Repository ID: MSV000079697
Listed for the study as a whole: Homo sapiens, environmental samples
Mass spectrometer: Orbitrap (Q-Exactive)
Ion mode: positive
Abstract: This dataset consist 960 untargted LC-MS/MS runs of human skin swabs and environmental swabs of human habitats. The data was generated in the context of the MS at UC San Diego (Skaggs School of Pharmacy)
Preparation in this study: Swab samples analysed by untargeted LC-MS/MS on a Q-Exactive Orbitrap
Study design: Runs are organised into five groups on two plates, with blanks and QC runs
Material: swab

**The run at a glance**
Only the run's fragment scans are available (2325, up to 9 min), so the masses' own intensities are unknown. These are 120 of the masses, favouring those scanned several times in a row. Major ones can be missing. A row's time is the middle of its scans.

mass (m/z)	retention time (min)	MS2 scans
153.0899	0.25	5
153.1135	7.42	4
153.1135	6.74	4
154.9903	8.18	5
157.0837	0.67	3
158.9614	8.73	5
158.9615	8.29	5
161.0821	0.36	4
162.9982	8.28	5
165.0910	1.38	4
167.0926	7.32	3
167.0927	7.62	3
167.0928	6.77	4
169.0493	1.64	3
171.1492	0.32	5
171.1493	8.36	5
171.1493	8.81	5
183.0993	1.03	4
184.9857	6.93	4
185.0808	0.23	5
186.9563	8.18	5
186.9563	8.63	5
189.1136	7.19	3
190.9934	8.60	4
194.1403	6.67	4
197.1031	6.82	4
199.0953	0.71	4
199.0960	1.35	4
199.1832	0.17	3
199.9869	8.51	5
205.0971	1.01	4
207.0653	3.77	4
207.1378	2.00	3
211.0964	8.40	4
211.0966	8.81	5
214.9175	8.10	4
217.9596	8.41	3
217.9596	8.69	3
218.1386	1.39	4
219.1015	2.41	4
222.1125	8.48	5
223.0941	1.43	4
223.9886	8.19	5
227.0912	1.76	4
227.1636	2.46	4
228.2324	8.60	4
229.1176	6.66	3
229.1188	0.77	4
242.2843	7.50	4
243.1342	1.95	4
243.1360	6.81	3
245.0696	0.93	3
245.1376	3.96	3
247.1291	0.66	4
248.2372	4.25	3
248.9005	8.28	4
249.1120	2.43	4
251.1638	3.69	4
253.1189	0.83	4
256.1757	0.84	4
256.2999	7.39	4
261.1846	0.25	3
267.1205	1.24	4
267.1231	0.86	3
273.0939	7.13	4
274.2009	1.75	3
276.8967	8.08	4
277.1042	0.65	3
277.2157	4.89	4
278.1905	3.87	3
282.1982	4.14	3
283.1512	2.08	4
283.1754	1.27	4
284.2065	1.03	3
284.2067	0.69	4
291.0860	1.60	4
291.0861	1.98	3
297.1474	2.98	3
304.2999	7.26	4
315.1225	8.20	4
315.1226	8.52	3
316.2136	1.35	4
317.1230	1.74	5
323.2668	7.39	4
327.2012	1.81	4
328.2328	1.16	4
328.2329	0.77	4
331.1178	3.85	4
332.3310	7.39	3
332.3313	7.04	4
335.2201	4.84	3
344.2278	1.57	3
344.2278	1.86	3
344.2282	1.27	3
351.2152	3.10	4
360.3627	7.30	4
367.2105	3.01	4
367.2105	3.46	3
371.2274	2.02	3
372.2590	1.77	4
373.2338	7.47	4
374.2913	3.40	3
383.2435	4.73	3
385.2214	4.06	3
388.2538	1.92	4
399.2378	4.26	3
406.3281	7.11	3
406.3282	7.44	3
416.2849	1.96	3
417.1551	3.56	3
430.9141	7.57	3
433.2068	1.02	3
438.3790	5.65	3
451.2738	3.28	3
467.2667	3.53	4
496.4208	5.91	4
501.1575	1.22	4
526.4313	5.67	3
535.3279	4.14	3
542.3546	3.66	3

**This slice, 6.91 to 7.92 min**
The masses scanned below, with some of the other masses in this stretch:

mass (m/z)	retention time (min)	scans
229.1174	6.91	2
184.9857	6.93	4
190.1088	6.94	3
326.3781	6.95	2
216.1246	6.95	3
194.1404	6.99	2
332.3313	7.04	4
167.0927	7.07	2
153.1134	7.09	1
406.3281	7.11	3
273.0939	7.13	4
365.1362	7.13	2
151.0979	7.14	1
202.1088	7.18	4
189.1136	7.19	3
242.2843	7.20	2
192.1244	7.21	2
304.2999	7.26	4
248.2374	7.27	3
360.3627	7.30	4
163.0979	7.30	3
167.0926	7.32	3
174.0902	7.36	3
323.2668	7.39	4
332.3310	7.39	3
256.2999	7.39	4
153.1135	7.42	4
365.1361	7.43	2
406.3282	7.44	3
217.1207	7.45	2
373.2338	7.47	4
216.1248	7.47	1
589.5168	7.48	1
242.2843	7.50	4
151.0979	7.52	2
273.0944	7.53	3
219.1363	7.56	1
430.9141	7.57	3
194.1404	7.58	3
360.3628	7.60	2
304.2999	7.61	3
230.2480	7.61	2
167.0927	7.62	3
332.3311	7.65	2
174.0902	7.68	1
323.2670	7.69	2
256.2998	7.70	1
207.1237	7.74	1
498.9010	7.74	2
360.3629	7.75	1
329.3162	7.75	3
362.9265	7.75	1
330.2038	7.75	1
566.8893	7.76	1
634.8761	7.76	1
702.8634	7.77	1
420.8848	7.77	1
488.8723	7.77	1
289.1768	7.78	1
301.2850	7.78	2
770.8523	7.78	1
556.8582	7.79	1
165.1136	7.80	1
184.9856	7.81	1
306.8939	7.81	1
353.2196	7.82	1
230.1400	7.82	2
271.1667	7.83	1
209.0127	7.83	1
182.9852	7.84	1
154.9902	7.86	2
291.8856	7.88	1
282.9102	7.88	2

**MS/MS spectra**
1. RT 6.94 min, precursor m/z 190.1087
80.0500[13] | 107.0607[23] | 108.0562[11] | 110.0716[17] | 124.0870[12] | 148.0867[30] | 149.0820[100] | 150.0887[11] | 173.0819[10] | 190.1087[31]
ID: The ion is C9H12N5+. (p = 0.97).
Assigned peaks:
- 80.0500 C5H6N+
- 107.0607 C6H7N2+ (C3H5N3 lost)
- 108.0562 C5H6N3+ (C4H6N2 lost)
- 110.0716 C5H8N3+ (C4H4N2 lost)
- 124.0870 C6H10N3+ (C3H2N2 lost)
- 148.0867 C8H10N3+ (CH2N2 lost)
- 149.0820 C7H9N4+ (C2H3N lost)
- 173.0819 C9H9N4+ (NH3 lost)
- 190.1087 C9H12N5+ (precursor)

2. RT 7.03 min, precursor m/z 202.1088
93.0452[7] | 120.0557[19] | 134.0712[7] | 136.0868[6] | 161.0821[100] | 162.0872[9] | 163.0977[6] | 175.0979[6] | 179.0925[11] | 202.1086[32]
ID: The ion is C10H12N5+. (p = 0.99).
Assigned peaks:
- 93.0452 C5H5N2+
- 120.0557 C6H6N3+ (C4H6N2 lost)
- 134.0712 C7H8N3+ (C3H4N2 lost)
- 136.0868 C7H10N3+ (C3H2N2 lost)
- 161.0821 C8H9N4+ (C2H3N lost)
- 163.0977 C8H11N4+ (C2HN lost)
- 175.0979 C9H11N4+ (HCN lost)
- 202.1086 C10H12N5+ (precursor)

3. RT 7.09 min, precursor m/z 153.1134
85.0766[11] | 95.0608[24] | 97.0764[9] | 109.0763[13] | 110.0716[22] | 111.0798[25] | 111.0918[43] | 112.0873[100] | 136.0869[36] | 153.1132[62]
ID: The ion is C7H13N4+. (p = 1.00).
Assigned peaks:
- 85.0766 C4H9N2+ (C3H4N2 lost)
- 95.0608 C5H7N2+ (C2H6N2 lost)
- 97.0764 C5H9N2+ (C2H4N2 lost)
- 109.0763 C6H9N2+ (CH4N2 lost)
- 110.0716 C5H8N3+ (C2H5N lost)
- 111.0918 C6H11N2+ (CH2N2 lost)
- 112.0873 C5H10N3+ (C2H3N lost)
- 136.0869 C7H10N3+ (NH3 lost)
- 153.1132 C7H13N4+ (precursor)

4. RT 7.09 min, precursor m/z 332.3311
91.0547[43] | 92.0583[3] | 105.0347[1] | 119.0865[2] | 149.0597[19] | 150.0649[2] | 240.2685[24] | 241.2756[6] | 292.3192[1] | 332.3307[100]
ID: The ion is C23H42N+. (p = 1.00). Likely class: Benzene and substituted derivatives.
Assigned peaks:
- 91.0547 C7H7+
- 240.2685 C16H34N+ (C7H8 lost)
- 332.3307 C23H42N+ (precursor)

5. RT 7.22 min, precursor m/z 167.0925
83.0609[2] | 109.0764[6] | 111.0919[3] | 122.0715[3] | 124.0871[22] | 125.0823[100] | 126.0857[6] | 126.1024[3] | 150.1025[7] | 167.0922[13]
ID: Ion C7H11N4O+, likely [M+H]+ of C7H10N4O; structure open. (p = 0.95). Likely class: Organonitrogen compounds.
Chance of each structure for C7H10N4O [M+H]+:
- CC(=O)Nc1nc(C)nc(C)n1 (in silico), p=0.06
- CC(=O)Nc1nnc(C)c(C)n1 (in silico), p=0.05
- N-[6-(methylamino)pyrimidin-4-yl]acetamide, CNc1cc(NC(C)=O)ncn1, p=0.04
- none of these, p=0.85
Assigned peaks:
- 109.0764 C6H9N2+ (CH2N2O lost)
- 124.0871 C6H10N3+ (HNCO lost)
- 125.0823 C5H9N4+ (C2H2O lost)
- 167.0922 C7H11N4O+ (precursor)

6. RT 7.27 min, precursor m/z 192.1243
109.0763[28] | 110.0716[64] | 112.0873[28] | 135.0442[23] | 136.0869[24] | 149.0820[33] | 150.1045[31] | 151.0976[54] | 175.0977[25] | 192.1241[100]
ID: The ion is C9H14N5+. (p = 0.96).
Assigned peaks:
- 109.0763 C6H9N2+ (C3H5N3 lost)
- 110.0716 C5H8N3+ (C4H6N2 lost)
- 112.0873 C5H10N3+ (C4H4N2 lost)
- 136.0869 C7H10N3+ (C2H4N2 lost)
- 149.0820 C7H9N4+ (C2H5N lost)
- 151.0976 C7H11N4+ (C2H3N lost)
- 175.0977 C9H11N4+ (NH3 lost)
- 192.1241 C9H14N5+ (precursor)

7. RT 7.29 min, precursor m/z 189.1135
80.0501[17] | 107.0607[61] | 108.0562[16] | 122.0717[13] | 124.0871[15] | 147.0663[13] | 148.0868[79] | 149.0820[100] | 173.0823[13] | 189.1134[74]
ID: Ion formula probably C10H13N4+. (p = 0.88).
Assigned peaks:
- 80.0501 C5H6N+
- 107.0607 C6H7N2+ (C4H6N2 lost)
- 108.0562 C5H6N3+ (C5H7N lost)
- 122.0717 C6H8N3+ (C4H5N lost)
- 124.0871 C6H10N3+ (C4H3N lost)
- 147.0663 C7H7N4+ (C3H6 lost)
- 148.0868 C8H10N3+ (C2H3N lost)
- 149.0820 C7H9N4+ (C3H4 lost)
- 173.0823 C9H9N4+ (CH4 lost)
- 189.1134 C10H13N4+ (precursor)

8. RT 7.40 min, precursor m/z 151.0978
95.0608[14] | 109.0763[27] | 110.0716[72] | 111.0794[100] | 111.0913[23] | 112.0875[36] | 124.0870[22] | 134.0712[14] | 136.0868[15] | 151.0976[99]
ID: The ion is C7H11N4+. (p = 0.99).
Assigned peaks:
- 95.0608 C5H7N2+ (C2H4N2 lost)
- 109.0763 C6H9N2+ (CH2N2 lost)
- 110.0716 C5H8N3+ (C2H3N lost)
- 111.0913 C6H11N2+ (CN2 lost)
- 112.0875 C5H10N3+ (C2HN lost)
- 124.0870 C6H10N3+ (HCN lost)
- 134.0712 C7H8N3+ (NH3 lost)
- 151.0976 C7H11N4+ (precursor)

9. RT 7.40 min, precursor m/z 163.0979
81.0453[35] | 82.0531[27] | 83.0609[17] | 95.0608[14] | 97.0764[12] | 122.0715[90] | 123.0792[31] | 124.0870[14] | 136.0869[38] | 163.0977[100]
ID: The ion is C8H11N4+. (p = 1.00).
Assigned peaks:
- 81.0453 C4H5N2+ (C4H6N2 lost)
- 83.0609 C4H7N2+ (C4H4N2 lost)
- 95.0608 C5H7N2+ (C3H4N2 lost)
- 97.0764 C5H9N2+ (C3H2N2 lost)
- 122.0715 C6H8N3+ (C2H3N lost)
- 123.0792 C6H9N3+•
- 124.0870 C6H10N3+ (C2HN lost)
- 136.0869 C7H10N3+ (HCN lost)
- 163.0977 C8H11N4+ (precursor)

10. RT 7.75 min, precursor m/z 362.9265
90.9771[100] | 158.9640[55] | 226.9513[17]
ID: Likely salt cluster ion. (p = 0.94)

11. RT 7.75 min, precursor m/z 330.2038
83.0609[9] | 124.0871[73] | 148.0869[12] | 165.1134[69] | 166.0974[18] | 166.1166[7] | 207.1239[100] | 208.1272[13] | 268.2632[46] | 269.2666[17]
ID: Small ions: 166.0974 C8H12N3O+, 165.1134 C8H13N4+, 124.0871 C6H10N3+, 83.0609 C4H7N2+.

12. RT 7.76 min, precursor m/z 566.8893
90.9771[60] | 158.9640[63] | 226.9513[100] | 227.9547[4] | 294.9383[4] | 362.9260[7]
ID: Likely salt cluster ion. (p = 0.80)

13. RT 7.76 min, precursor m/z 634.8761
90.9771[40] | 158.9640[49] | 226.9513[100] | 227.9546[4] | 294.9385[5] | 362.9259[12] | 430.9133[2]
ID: Likely salt cluster ion. (p = 0.80)

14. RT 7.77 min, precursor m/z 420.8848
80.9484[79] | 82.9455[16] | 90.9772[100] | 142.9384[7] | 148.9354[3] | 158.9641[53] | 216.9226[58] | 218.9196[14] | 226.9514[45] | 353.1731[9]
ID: Likely inorganic or metal-containing ion. (p = 0.80)

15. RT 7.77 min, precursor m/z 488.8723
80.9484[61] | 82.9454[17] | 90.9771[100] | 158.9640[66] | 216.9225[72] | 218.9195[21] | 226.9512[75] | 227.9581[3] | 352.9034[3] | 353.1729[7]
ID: Likely inorganic or metal-containing ion. (p = 0.80)

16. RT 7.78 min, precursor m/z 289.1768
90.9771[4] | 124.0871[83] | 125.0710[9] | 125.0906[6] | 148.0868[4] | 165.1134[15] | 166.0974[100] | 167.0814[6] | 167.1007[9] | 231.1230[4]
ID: Ion formula probably C14H21N6O+. Another ion of the same compound would help confirm this. (p = 0.58).
Assigned peaks:
- 124.0871 C6H10N3+
- 125.0710 C6H9N2O+
- 148.0868 C8H10N3+
- 165.1134 C8H13N4+
- 166.0974 C8H12N3O+
- 231.1230 C12H15N4O+ (C2H6N2 lost)

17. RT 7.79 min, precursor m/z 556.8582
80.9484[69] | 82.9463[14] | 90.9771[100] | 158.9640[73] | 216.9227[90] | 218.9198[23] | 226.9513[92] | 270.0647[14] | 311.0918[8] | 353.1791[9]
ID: Likely inorganic or metal-containing ion. (p = 0.80)

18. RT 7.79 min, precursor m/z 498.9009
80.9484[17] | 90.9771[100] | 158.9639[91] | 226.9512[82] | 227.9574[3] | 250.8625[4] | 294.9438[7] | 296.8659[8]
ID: Likely salt cluster ion. (p = 0.96)

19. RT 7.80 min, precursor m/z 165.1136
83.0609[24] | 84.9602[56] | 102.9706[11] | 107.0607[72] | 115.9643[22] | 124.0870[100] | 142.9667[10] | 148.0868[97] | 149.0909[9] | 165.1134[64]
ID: Ion formula probably C8H13N4+. (p = 0.67).
Assigned peaks:
- 83.0609 C4H7N2+ (C4H6N2 lost)
- 107.0607 C6H7N2+ (C2H6N2 lost)
- 124.0870 C6H10N3+ (C2H3N lost)
- 148.0868 C8H10N3+ (NH3 lost)
- 165.1134 C8H13N4+ (precursor)

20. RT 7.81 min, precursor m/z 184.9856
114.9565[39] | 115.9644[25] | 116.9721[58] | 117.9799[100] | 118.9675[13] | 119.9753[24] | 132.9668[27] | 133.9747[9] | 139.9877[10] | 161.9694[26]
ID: Likely inorganic or metal-containing ion. (p = 0.80)

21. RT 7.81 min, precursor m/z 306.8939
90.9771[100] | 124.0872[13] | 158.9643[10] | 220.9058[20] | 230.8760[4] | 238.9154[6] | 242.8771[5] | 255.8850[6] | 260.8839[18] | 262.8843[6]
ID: Likely inorganic or metal-containing ion. (p = 0.80)

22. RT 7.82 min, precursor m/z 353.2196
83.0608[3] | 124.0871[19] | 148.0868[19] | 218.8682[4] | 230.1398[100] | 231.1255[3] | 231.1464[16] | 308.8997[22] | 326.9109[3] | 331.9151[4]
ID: Probably not a sample metabolite as such: magnesium adduct ion, MgC13H35N3O4S+. (p = 0.71)

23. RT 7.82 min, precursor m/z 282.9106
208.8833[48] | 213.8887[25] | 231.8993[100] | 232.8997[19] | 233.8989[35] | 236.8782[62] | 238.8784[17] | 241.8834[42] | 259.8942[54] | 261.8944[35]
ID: Likely inorganic or metal-containing ion. (p = 0.80)

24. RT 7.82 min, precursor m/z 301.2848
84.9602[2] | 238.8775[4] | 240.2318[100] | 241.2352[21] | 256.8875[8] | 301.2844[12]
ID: [M+H]+ of C17H36N2O2; probably lauramidopropyl dimethylamine oxide, CCCCCCCCCCCC(=O)NCCC[N+](C)(C)[O-] or a near isomer. (p = 0.76).
Assigned peaks:
- 240.2318 C15H30NO+ (C2H7NO lost)
- 301.2844 C17H37N2O2+ (precursor)

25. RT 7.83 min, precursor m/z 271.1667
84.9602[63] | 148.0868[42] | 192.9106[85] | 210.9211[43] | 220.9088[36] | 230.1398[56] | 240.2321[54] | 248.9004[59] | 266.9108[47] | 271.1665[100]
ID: Ion formula probably C14H19N6+. Another ion of the same compound would help confirm this. Much of the strong signal is not assigned to this ion.

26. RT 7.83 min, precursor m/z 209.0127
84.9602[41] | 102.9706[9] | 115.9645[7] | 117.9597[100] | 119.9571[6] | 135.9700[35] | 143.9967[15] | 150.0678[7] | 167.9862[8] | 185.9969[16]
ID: Likely inorganic or metal-containing ion. (p = 0.80)

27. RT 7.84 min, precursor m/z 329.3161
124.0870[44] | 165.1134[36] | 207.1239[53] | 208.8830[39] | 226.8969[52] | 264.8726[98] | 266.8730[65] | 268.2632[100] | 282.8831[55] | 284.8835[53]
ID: Tentatively N,N-dimethyl-3-(tetradecanoylamino)propan-1-amine oxide, CCCCCCCCCCCCCC(=O)NCCC[N+](C)(C)[O-] or a related isomer (C19H40N2O2, [M+H]+). Much of the strong signal is not assigned to this ion.

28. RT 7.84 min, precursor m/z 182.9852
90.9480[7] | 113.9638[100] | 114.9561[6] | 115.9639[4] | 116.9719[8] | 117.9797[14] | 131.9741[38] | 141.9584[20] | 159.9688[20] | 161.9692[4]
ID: Likely inorganic or metal-containing ion. (p = 0.80)

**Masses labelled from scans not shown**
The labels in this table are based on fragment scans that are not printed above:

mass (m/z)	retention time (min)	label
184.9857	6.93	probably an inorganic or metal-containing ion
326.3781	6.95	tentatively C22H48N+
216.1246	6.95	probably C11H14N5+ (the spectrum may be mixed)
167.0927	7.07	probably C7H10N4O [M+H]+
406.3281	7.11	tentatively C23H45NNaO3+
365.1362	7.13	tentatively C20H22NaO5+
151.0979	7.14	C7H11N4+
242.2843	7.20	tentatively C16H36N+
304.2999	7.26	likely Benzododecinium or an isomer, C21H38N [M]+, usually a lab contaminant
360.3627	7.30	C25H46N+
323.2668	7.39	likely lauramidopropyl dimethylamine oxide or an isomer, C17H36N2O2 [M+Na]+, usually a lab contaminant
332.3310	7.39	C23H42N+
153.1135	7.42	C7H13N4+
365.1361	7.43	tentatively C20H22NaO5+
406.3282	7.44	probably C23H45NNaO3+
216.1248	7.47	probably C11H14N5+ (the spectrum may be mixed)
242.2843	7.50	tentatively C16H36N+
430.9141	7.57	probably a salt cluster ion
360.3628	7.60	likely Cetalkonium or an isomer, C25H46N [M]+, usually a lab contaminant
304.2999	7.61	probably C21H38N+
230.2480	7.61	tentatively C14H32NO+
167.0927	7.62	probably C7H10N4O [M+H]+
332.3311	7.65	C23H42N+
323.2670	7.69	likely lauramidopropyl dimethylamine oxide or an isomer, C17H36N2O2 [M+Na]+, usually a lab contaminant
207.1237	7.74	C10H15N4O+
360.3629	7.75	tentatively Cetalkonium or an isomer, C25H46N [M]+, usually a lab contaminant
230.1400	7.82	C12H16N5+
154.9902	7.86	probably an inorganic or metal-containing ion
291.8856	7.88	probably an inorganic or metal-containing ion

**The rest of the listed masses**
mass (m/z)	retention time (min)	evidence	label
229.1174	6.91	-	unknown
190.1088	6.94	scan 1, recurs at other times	C9H12N5+ (perhaps background, or a peak's tail)
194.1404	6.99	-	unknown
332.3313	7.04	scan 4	C23H42N+
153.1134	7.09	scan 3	C7H13N4+
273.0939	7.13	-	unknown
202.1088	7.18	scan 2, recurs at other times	C10H12N5+ (perhaps background, or a peak's tail)
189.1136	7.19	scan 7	tentatively C10H13N4+
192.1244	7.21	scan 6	C9H14N5+
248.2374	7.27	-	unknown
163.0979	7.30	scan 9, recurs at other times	C8H11N4+ (perhaps background, or a peak's tail)
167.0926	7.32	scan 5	probably C7H10N4O [M+H]+
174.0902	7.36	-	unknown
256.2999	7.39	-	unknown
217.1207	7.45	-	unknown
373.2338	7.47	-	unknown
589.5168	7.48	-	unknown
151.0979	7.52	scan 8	C7H11N4+
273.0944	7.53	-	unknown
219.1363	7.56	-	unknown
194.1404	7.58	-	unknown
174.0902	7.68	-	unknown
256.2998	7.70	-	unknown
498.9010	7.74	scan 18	probably a salt cluster ion
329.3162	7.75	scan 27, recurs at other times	tentatively N,N-dimethyl-3-(tetradecanoylamino)propan-1-amine oxide or an isomer, C19H40N2O2 [M+H]+ (the spectrum may be mixed), usually a lab contaminant (perhaps background, or a peak's tail)
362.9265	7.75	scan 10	probably a salt cluster ion
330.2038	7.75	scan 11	unknown
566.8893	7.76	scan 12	probably a salt cluster ion
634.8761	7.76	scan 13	probably a salt cluster ion
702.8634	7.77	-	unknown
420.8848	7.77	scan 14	probably an inorganic or metal-containing ion
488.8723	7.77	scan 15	probably an inorganic or metal-containing ion
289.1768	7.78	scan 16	tentatively C14H21N6O+
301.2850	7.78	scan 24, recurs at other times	likely lauramidopropyl dimethylamine oxide or an isomer, C17H36N2O2 [M+H]+, usually a lab contaminant (perhaps background, or a peak's tail)
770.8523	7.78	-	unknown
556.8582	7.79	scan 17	probably an inorganic or metal-containing ion
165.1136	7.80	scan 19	tentatively C8H13N4+
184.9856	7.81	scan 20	probably an inorganic or metal-containing ion
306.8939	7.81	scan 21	probably an inorganic or metal-containing ion
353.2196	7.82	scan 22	probably a magnesium adduct ion
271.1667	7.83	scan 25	tentatively C14H19N6+ (the spectrum may be mixed)
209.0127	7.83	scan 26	probably an inorganic or metal-containing ion
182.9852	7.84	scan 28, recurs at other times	probably an inorganic or metal-containing ion (perhaps background, or a peak's tail)
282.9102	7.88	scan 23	probably an inorganic or metal-containing ion